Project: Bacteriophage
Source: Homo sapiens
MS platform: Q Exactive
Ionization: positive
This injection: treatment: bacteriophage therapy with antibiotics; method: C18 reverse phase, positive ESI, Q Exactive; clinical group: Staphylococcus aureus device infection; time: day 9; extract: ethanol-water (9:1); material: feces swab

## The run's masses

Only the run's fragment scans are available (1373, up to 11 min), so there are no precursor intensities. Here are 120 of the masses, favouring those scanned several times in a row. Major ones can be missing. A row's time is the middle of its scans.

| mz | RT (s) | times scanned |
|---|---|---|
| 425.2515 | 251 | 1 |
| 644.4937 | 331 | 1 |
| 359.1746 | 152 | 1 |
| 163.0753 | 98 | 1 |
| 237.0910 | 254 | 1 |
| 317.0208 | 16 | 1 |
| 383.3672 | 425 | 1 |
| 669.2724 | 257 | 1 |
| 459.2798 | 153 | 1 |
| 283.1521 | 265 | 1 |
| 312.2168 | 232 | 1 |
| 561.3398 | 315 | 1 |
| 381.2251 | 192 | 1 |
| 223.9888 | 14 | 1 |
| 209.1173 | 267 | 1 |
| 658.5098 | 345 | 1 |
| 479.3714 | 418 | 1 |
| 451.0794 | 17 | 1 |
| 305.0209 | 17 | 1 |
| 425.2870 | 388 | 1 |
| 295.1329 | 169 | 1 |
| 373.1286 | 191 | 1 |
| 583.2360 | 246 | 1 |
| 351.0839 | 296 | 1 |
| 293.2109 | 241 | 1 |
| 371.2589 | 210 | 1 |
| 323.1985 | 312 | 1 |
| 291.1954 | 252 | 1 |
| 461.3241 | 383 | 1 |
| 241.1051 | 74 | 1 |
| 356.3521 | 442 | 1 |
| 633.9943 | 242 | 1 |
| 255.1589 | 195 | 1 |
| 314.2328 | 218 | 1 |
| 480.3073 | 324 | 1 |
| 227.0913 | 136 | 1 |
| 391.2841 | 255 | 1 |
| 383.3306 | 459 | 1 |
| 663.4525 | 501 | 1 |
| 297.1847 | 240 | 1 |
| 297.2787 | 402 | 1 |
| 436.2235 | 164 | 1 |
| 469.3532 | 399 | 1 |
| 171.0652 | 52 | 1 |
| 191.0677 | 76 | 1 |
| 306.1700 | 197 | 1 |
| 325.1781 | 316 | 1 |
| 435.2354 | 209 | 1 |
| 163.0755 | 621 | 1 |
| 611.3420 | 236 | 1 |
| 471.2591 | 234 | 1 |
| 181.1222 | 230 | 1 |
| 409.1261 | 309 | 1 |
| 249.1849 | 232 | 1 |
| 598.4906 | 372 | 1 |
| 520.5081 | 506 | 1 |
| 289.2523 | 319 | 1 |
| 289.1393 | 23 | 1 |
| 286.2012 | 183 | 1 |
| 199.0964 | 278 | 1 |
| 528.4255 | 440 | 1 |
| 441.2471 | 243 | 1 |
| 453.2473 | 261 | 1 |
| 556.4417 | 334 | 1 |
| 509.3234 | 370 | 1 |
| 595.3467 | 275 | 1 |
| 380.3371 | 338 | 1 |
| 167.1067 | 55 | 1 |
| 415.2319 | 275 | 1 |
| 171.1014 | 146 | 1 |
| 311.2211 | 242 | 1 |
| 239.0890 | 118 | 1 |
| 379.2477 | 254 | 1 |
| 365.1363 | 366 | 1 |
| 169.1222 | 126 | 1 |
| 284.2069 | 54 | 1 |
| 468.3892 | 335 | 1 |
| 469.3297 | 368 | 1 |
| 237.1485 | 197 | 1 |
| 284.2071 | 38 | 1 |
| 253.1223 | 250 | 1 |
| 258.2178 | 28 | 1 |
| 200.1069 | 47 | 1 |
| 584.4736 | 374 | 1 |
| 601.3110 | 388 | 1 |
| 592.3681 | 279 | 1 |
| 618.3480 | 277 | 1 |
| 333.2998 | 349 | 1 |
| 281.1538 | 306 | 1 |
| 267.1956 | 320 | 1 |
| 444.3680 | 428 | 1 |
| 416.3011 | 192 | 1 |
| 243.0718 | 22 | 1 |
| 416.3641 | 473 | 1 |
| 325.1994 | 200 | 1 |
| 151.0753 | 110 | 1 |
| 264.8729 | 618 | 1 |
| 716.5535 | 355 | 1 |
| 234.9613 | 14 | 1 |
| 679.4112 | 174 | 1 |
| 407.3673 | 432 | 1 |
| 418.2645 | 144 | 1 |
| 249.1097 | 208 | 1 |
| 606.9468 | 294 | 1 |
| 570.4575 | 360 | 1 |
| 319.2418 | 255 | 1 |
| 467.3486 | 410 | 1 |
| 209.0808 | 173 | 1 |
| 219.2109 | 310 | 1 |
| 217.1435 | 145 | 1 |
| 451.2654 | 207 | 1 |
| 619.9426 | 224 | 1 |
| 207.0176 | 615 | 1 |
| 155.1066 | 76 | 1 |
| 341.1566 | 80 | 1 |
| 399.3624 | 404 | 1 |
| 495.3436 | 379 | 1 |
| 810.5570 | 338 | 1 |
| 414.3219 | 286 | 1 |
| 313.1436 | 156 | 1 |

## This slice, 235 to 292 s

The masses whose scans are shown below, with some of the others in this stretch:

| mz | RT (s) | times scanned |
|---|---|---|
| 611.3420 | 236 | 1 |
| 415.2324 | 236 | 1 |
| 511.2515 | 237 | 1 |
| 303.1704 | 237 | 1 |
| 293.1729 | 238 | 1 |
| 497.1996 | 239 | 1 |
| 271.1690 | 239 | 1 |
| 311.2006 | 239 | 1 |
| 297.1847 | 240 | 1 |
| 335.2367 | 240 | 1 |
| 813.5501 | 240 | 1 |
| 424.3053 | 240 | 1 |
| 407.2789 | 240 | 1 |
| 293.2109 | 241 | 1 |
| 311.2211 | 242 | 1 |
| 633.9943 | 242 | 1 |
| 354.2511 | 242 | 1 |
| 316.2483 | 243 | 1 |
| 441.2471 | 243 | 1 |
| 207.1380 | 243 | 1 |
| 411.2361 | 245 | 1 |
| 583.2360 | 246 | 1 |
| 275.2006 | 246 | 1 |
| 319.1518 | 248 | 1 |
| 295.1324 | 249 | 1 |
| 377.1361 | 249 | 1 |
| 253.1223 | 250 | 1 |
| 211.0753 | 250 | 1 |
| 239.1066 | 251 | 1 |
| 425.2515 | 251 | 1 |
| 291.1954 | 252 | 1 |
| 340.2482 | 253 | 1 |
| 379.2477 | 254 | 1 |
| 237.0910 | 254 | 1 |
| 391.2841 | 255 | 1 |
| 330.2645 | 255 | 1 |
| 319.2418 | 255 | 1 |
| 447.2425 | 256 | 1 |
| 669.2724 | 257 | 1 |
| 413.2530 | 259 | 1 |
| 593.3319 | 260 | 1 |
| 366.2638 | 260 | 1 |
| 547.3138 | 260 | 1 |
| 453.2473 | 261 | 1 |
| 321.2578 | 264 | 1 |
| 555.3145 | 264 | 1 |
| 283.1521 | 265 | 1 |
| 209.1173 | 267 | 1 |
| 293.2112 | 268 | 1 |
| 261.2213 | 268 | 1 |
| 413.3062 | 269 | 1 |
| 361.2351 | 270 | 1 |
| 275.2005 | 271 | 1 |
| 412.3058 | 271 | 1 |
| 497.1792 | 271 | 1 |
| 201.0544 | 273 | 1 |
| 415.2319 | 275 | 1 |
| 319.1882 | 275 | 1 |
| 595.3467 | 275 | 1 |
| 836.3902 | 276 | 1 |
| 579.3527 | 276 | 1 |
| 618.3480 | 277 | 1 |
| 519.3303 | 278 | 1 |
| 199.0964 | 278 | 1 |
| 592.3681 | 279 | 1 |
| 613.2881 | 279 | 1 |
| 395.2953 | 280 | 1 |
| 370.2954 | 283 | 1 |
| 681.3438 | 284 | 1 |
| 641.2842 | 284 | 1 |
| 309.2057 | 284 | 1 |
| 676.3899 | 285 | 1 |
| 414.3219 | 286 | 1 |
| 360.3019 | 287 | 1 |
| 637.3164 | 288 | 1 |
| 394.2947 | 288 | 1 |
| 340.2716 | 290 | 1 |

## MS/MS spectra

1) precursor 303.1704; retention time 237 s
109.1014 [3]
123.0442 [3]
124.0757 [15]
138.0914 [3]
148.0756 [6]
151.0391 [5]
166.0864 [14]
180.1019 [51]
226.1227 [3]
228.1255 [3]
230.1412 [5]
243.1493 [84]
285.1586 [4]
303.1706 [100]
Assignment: [M+H]+ of C17H22N2O3; a weak lead is CCC1=C(C)C(=O)NC1=Cc1[nH]c(C)c(CCC(=O)O)c1C or something close to it. Estimated probability 0.51. Likely class: Tetrapyrroles and derivatives.
Peaks: 303.1706: precursor; 243.1493: C15H19N2O+ loss of C2H4O2; 180.1019: C10H14NO2+; 166.0864: C9H12NO2+; 151.0391: C8H7O3+; 148.0756: C9H10NO+; 124.0757: C7H10NO+
Possible structures for C17H22N2O3 [M+H]+ (probability): CCC1=C(C)C(=O)NC1=Cc1[nH]c(C)c(CCC(=O)O)c1C (0.29); CCC1=C(CC)C(=Cc2[nH]cc(CCC(=O)O)c2C)NC1=O (0.05); CCC1=C(C)C(=O)NC1=Cc1cc(C)c(CCCC(=O)O)[nH]1 (0.04); not listed (0.62)

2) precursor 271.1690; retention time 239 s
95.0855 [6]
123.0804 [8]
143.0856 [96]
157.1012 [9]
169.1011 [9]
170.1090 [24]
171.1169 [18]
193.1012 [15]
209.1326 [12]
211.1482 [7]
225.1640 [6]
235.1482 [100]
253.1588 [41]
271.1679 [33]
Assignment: Ion formula C18H23O2+; adduct and structure open. Estimated probability 0.99.
Peaks: 271.1679: precursor; 253.1588: C18H21O+ loss of H2O; 235.1482: C18H19+ loss of 2 H2O; 225.1640: C17H21+ loss of CH2O2; 211.1482: C16H19+ loss of C2H4O2; 209.1326: C16H17+ loss of C2H6O2; 193.1012: C15H13+; 171.1169: C13H15+; 170.1090: C13H14+•; 169.1011: C13H13+; 157.1012: C12H13+; 143.0856: C11H11+; 123.0804: C8H11O+; 95.0855: C7H11+

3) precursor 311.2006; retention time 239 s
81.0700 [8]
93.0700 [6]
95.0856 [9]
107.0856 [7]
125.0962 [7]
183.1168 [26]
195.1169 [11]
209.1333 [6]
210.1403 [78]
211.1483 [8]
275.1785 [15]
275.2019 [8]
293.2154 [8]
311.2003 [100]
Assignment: Ion formula C21H27O2+; adduct and structure open. Estimated probability 0.93.
Peaks: 311.2003: precursor; 211.1483: C16H19+; 210.1403: C16H18+•; 209.1333: C16H17+; 195.1169: C15H15+; 183.1168: C14H15+; 125.0962: C8H13O+; 107.0856: C8H11+; 95.0856: C7H11+; 93.0700: C7H9+; 81.0700: C6H9+

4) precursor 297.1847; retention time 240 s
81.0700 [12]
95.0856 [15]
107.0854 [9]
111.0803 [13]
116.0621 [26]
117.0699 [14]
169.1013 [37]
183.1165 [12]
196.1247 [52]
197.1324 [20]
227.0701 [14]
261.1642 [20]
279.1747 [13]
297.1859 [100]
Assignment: Ion formula C20H25O2+; adduct and structure open. Estimated probability 0.98.
Peaks: 297.1859: precursor; 279.1747: C20H23O+ loss of H2O; 261.1642: C20H21+ loss of 2 H2O; 197.1324: C15H17+; 196.1247: C15H16+•; 183.1165: C14H15+; 169.1013: C13H13+; 117.0699: C9H9+; 116.0621: C9H8+•; 111.0803: C7H11O+; 107.0854: C8H11+; 95.0856: C7H11+; 81.0700: C6H9+

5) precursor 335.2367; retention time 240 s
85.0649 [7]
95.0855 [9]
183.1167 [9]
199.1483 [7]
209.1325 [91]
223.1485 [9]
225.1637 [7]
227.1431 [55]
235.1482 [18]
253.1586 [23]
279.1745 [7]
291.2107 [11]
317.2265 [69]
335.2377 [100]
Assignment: Tentative composition C24H31O+. Estimated probability 0.85.
Peaks: 335.2377: precursor; 317.2265: C24H29+ loss of H2O; 291.2107: C22H27+ loss of C2H4O; 279.1745: C20H23O+ loss of C4H8; 253.1586: C18H21O+ loss of C6H10; 235.1482: C18H19+; 227.1431: C16H19O+; 225.1637: C17H21+; 223.1485: C17H19+; 209.1325: C16H17+; 199.1483: C15H19+; 183.1167: C14H15+; 95.0855: C7H11+; 85.0649: C5H9O+

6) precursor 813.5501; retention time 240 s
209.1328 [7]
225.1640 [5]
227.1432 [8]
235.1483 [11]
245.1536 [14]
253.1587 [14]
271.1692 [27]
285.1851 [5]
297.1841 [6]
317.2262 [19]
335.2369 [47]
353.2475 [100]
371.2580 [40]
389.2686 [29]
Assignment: Ion formula C48H77O10+; adduct and structure open. Estimated probability 1.00. Likely class: Steroids and steroid derivatives.
Peaks: 389.2686: C24H37O4+; 371.2580: C24H35O3+; 353.2475: C24H33O2+; 335.2369: C24H31O+; 317.2262: C24H29+; 297.1841: C20H25O2+; 285.1851: C19H25O2+; 271.1692: C18H23O2+; 253.1587: C18H21O+; 245.1536: C16H21O2+; 235.1483: C18H19+; 227.1432: C16H19O+; 225.1640: C17H21+; 209.1328: C16H17+

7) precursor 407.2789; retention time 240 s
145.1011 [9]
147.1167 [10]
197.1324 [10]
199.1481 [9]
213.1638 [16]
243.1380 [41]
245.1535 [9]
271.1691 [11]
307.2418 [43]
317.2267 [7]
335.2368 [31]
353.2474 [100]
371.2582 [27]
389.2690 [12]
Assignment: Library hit: 3-alpha-7-beta-12-keto; C24H38O5; [M+H]+; CC(CCC(=O)O)C1CCC2C3C(O)CC4CC(O)CCC4(C)C3CC(=O)C12C.
Peaks: 389.2690: C24H37O4+ loss of H2O; 371.2582: C24H35O3+ loss of 2 H2O; 353.2474: C24H33O2+ loss of 3 H2O; 335.2368: C24H31O+; 317.2267: C24H29+; 307.2418: C23H31+; 245.1535: C16H21O2+; 213.1638: C16H21+; 199.1481: C15H19+; 197.1324: C15H17+; 147.1167: C11H15+; 145.1011: C11H13+

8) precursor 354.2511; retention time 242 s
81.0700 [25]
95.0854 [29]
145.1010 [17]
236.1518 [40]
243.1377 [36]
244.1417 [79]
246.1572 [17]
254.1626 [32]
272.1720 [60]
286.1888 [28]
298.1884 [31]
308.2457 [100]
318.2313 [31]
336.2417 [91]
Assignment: Tentative composition C24H33O2+. The selected precursor is its M+1 isotope peak.

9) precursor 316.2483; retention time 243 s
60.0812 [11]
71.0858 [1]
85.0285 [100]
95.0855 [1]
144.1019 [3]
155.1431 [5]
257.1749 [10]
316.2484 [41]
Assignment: CAR 10:0, C17H33NO4, [M+H]+ (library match). The spectrum gives chain length, not branching or attachment site. Class: acylcarnitine.
Peaks: 316.2484: precursor; 257.1749: C14H25O4+ loss of C3H9N; 155.1431: C10H19O+; 144.1019: C7H14NO2+; 95.0855: C7H11+; 85.0285: C4H5O2+; 71.0858: C5H11+; 60.0812: C3H10N+

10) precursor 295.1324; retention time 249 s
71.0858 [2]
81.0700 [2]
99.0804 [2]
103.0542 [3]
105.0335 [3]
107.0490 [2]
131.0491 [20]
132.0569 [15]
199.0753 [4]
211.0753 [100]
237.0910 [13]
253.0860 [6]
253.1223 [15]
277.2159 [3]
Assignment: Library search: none. Candidate ion formulas, none certain: C19H19O3+, score 0.68; C11H23N2O5S+, score 0.08. Assuming C19H19O3+: fragment formulas: 253.1223 C17H17O2+, 253.0860 C16H13O3+, 237.0910 C16H13O2+, 211.0753 C14H11O2+, 131.0491 C9H7O+. Precursor loses C2H2O to 253.1223.

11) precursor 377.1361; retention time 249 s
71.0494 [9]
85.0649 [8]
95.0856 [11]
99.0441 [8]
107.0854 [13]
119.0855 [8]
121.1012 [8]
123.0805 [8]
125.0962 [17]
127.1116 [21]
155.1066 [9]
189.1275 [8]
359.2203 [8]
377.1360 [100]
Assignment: Tentative composition C21H22NaO5+. This ion alone may not settle the call. Estimated probability 0.88.
Peaks: 377.1360: precursor; 189.1275: C13H17O+; 155.1066: C9H15O2+; 127.1116: C8H15O+; 125.0962: C8H13O+; 123.0805: C8H11O+; 121.1012: C9H13+; 119.0855: C9H11+; 107.0854: C8H11+; 99.0441: C5H7O2+; 95.0856: C7H11+; 85.0649: C5H9O+; 71.0494: C4H7O+

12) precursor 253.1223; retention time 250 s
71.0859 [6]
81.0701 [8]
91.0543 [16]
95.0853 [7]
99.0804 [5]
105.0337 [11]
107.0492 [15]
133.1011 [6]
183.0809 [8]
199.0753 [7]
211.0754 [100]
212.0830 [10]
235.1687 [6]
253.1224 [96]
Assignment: Ion formula C17H17O2+; adduct and structure open. Estimated probability 0.99.
Peaks: 253.1224: precursor; 212.0830: C14H12O2+•; 211.0754: C14H11O2+ loss of C3H6; 199.0753: C13H11O2+ loss of C4H6; 183.0809: C13H11O+ loss of C4H6O; 133.1011: C10H13+; 107.0492: C7H7O+; 105.0337: C7H5O+; 99.0804: C6H11O+; 95.0853: C7H11+; 91.0543: C7H7+; 81.0701: C6H9+; 71.0859: C5H11+

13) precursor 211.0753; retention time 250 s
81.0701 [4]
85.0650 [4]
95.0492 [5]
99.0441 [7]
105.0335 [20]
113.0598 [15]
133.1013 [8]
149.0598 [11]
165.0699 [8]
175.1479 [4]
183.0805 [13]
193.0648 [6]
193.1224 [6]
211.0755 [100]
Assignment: Ion formula C14H11O2+; adduct and structure open.

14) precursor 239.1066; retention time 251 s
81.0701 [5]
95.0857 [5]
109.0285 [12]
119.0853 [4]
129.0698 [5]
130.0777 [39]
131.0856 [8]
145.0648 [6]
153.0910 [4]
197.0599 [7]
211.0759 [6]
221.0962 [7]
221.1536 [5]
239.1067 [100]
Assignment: Ion formula C16H15O2+; adduct and structure open. Estimated probability 0.99.
Peaks: 239.1067: precursor; 221.0962: C16H13O+ loss of H2O; 211.0759: C14H11O2+ loss of C2H4; 197.0599: C13H9O2+ loss of C3H6; 145.0648: C10H9O+ loss of C6H6O; 131.0856: C10H11+; 130.0777: C10H10+•; 129.0698: C10H9+; 119.0853: C9H11+; 109.0285: C6H5O2+; 81.0701: C6H9+

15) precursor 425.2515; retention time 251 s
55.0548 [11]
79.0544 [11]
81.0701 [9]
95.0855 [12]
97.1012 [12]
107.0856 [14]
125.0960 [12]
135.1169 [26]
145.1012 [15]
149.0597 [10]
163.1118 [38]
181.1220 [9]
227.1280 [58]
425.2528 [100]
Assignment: Ion C23H37O7+, likely [M+H]+ of C23H36O7; structure open. Estimated probability 0.75.
Peaks: 425.2528: precursor; 227.1280: C12H19O4+; 181.1220: C11H17O2+; 163.1118: C11H15O+; 149.0597: C9H9O2+; 145.1012: C11H13+; 135.1169: C10H15+; 125.0960: C8H13O+; 107.0856: C8H11+; 97.1012: C7H13+; 95.0855: C7H11+; 81.0701: C6H9+; 79.0544: C6H7+; 55.0548: C4H7+

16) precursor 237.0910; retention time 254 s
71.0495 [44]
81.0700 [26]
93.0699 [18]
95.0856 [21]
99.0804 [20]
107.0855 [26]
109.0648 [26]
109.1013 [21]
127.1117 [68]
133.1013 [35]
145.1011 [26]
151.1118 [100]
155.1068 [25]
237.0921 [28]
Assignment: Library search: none. No formula scored well. Small ions: 99.0804 C6H11O+, 95.0856 C7H11+, 81.0700 C6H9+, 71.0495 C4H7O+.

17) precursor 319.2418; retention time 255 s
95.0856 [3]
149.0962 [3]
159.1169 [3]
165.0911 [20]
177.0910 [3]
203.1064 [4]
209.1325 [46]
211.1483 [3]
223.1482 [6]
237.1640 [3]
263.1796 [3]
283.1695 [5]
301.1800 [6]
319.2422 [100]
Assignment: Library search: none. No formula scored well. Small ions: 159.1169 C12H15+, 95.0856 C7H11+.

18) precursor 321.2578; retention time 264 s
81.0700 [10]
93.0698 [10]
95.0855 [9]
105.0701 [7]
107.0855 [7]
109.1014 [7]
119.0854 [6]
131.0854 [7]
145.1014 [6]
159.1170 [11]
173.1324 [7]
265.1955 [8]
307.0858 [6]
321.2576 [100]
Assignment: Tentative composition C24H33+. A better scan would help confirm this. Estimated probability 0.85.
Peaks: 321.2576: precursor; 265.1955: C20H25+ loss of C4H8; 173.1324: C13H17+; 159.1170: C12H15+; 145.1014: C11H13+; 131.0854: C10H11+; 119.0854: C9H11+; 109.1014: C8H13+; 107.0855: C8H11+; 105.0701: C8H9+; 95.0855: C7H11+; 93.0698: C7H9+; 81.0700: C6H9+
Possible structures for C24H36O2 [M+H-2H2O]+ (probability): CC12CCC(O)CC1=CC(O)C1C2CCC2(C)C(C3=CCCC3)CCC12 (0.26); CC#CC(C)(O)C1CCC2C3CC=C4CC(O)CCC4(C)C3CCC21C (0.05); CC12CCC(C3=CCCC3)CC1=CC(O)C1C2CCC2(C)C(O)CCC12 (0.05); C=CCC1(O)CC2C3CC=C4CC(O)CCC4(C)C3CCC2(C)C1=CC (0.03); not listed (0.61)

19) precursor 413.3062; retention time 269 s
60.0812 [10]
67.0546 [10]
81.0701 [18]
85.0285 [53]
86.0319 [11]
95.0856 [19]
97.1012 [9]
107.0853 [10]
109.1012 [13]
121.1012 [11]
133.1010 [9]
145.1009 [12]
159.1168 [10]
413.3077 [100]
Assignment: Ion formula C27H41O3+; adduct and structure open. Estimated probability 0.91. Likely class: Steroids and steroid derivatives. A better scan would help confirm this.
Peaks: 413.3077: precursor; 159.1168: C12H15+; 145.1009: C11H13+; 133.1010: C10H13+; 121.1012: C9H13+; 109.1012: C8H13+; 107.0853: C8H11+; 97.1012: C7H13+; 95.0856: C7H11+; 85.0285: C4H5O2+; 81.0701: C6H9+; 67.0546: C5H7+

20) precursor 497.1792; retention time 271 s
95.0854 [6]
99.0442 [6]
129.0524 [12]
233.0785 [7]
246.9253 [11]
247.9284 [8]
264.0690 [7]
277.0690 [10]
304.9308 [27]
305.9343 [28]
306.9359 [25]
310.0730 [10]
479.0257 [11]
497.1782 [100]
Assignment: Tentative composition C25H30NaO9+. A better scan would help confirm this.

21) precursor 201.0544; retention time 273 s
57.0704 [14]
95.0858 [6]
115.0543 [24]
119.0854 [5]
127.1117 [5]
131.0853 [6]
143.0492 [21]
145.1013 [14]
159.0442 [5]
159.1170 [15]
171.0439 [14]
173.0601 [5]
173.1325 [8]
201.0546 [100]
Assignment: [M+H-H2O]+ of C12H10O4, probably Piperic Acid, O=C(O)C=CC=Cc1ccc2c(c1)OCO2.

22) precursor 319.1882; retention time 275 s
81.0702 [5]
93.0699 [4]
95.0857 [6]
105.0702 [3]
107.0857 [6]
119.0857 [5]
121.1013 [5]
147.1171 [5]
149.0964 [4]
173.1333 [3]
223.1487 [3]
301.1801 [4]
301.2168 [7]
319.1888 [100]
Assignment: Ion formula C17H28NaO4+; adduct and structure open. This ion alone may not settle the call. Estimated probability 0.91.
Peaks: 319.1888: precursor; 223.1487: C17H19+; 173.1333: C13H17+; 149.0964: C10H13O+; 147.1171: C11H15+; 121.1013: C9H13+; 119.0857: C9H11+; 107.0857: C8H11+; 105.0702: C8H9+; 95.0857: C7H11+; 93.0699: C7H9+; 81.0702: C6H9+

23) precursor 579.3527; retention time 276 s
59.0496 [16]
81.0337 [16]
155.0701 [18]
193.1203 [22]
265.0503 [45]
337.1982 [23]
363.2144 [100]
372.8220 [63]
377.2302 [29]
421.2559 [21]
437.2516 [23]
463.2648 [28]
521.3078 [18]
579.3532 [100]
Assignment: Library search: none. No formula scored well. Small ions: 155.0701 C8H11O3+, 81.0337 C5H5O+, 59.0496 C3H7O+.

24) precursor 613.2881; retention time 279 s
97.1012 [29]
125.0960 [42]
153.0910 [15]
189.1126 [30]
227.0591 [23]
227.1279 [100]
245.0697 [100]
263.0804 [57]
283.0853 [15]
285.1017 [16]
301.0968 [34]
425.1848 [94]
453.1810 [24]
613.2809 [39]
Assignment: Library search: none. No formula scored well. Small ions: 125.0960 C8H13O+, 97.1012 C7H13+.

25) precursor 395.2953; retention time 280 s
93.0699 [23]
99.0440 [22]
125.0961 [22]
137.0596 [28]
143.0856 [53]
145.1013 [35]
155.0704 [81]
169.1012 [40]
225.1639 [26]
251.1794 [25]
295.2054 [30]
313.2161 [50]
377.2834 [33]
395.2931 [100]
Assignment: Ion formula C27H39O2+; adduct and structure open. A better scan would help confirm this. Estimated probability 0.90.
Peaks: 395.2931: precursor; 377.2834: C27H37O+ loss of H2O; 313.2161: C21H29O2+ loss of C6H10; 295.2054: C21H27O+; 251.1794: C19H23+; 225.1639: C17H21+; 169.1012: C13H13+; 145.1013: C11H13+; 143.0856: C11H11+; 137.0596: C8H9O2+; 125.0961: C8H13O+; 99.0440: C5H7O2+; 93.0699: C7H9+

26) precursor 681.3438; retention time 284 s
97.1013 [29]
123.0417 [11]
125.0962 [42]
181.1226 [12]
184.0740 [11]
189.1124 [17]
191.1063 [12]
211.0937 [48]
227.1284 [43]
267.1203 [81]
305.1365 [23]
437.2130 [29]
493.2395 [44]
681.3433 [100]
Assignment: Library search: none. No formula scored well. Small ions: 125.0962 C8H13O+, 97.1013 C7H13+.

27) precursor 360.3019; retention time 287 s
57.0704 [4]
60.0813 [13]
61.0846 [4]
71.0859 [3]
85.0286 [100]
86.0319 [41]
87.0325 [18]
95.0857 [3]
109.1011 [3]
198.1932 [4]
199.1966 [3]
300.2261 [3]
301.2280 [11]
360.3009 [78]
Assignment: Tentative composition C20H40NO4+. The selected precursor is its M+2 isotope peak. Estimated probability 0.81.

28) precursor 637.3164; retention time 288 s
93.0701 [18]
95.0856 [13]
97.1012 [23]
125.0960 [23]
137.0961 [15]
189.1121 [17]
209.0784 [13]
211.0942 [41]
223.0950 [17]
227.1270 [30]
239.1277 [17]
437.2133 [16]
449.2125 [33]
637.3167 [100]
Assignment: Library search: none. No formula scored well. Small ions: 137.0961 C9H13O+, 125.0960 C8H13O+, 97.1012 C7H13+, 95.0856 C7H11+, 93.0701 C7H9+.

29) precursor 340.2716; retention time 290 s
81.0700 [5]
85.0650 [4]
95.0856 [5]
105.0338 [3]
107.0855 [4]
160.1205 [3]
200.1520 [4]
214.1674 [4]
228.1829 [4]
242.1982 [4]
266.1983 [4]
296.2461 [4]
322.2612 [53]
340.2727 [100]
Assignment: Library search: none. No formula scored well. Precursor loses H2O to 322.2612. Small ions: 107.0855 C8H11+, 95.0856 C7H11+, 85.0650 C5H9O+, 81.0700 C6H9+.

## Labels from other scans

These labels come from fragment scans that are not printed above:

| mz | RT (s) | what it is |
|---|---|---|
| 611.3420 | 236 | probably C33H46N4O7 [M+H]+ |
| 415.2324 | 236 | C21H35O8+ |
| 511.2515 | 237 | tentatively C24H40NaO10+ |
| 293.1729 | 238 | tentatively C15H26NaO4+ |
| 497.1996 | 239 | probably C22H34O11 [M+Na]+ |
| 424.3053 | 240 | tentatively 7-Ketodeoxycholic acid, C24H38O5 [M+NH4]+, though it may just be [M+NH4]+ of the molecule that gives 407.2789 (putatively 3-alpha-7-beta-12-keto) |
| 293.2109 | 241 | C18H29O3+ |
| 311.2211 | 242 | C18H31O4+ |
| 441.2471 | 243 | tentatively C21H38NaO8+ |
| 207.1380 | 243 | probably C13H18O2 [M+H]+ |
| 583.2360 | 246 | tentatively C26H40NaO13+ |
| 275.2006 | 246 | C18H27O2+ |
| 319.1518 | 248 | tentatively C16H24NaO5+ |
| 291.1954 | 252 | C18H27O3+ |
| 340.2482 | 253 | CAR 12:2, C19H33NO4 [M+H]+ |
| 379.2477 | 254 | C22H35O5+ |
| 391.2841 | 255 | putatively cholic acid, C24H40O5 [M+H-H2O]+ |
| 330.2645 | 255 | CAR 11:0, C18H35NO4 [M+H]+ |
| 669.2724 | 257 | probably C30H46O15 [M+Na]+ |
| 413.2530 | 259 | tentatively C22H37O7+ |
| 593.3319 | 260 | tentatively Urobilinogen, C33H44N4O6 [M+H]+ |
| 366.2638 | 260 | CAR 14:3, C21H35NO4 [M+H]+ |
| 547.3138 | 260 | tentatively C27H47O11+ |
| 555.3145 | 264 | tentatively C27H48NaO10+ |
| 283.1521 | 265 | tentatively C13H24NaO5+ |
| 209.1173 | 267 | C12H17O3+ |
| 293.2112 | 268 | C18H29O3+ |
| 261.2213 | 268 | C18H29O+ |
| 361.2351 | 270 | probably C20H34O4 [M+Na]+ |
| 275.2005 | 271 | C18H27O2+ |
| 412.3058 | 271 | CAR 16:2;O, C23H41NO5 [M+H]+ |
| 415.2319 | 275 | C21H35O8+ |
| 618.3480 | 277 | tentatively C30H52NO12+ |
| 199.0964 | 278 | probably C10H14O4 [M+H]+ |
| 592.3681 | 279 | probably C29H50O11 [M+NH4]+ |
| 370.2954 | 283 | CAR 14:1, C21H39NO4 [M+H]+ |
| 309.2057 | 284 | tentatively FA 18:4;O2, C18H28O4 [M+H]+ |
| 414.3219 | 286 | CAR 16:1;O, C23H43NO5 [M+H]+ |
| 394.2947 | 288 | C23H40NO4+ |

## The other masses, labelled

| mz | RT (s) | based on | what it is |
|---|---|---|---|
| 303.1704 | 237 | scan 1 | tentatively CCC1=C(C)C(=O)NC1=Cc1[nH]c(C)c(CCC(=O)O)c1C or an isomer, C17H22N2O3 [M+H]+ |
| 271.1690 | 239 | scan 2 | C18H23O2+ |
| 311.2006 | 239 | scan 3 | C21H27O2+ |
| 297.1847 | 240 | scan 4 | C20H25O2+ |
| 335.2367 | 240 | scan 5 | tentatively C24H31O+ |
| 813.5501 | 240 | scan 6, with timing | probably [2M+H]+ of the molecule that gives 407.2789 (putatively 3-alpha-7-beta-12-keto) |
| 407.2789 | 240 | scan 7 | putatively 3-alpha-7-beta-12-keto, C24H38O5 [M+H]+ |
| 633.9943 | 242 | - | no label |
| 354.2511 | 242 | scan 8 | perhaps an isotope peak of C24H33O2+ |
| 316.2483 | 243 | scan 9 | putatively CAR 10:0, C17H33NO4 [M+H]+ |
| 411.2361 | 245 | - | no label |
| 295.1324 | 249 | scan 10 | no label |
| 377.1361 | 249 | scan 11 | tentatively C21H22NaO5+ |
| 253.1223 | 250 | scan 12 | C17H17O2+ |
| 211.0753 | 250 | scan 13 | probably C14H11O2+ |
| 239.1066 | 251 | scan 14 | C16H15O2+ |
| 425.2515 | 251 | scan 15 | probably C23H36O7 [M+H]+ |
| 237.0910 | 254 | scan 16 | no label |
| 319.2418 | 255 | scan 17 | no label |
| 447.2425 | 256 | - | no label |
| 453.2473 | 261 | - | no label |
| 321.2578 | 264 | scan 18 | tentatively C24H33+ |
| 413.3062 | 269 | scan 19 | probably C27H41O3+ |
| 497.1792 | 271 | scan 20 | tentatively C25H30NaO9+ |
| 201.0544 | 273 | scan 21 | likely Piperic Acid, C12H10O4 [M+H-H2O]+ |
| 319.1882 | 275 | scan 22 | probably C17H28NaO4+ |
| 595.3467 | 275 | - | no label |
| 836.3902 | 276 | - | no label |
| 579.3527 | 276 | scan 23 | no label |
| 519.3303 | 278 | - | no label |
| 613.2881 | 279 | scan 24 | no label |
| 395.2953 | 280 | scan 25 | probably C27H39O2+ |
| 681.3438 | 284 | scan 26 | no label |
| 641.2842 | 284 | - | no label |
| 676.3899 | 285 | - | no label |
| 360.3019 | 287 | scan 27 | perhaps an isotope peak of C20H40NO4+ |
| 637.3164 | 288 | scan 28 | no label |
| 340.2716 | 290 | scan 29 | no label |

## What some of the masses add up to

- At 240 s, 2 masses probably come from one molecule, putatively 3-alpha-7-beta-12-keto (C24H38O5): 407.2789 [M+H]+ and 813.5501 [2M+H]+.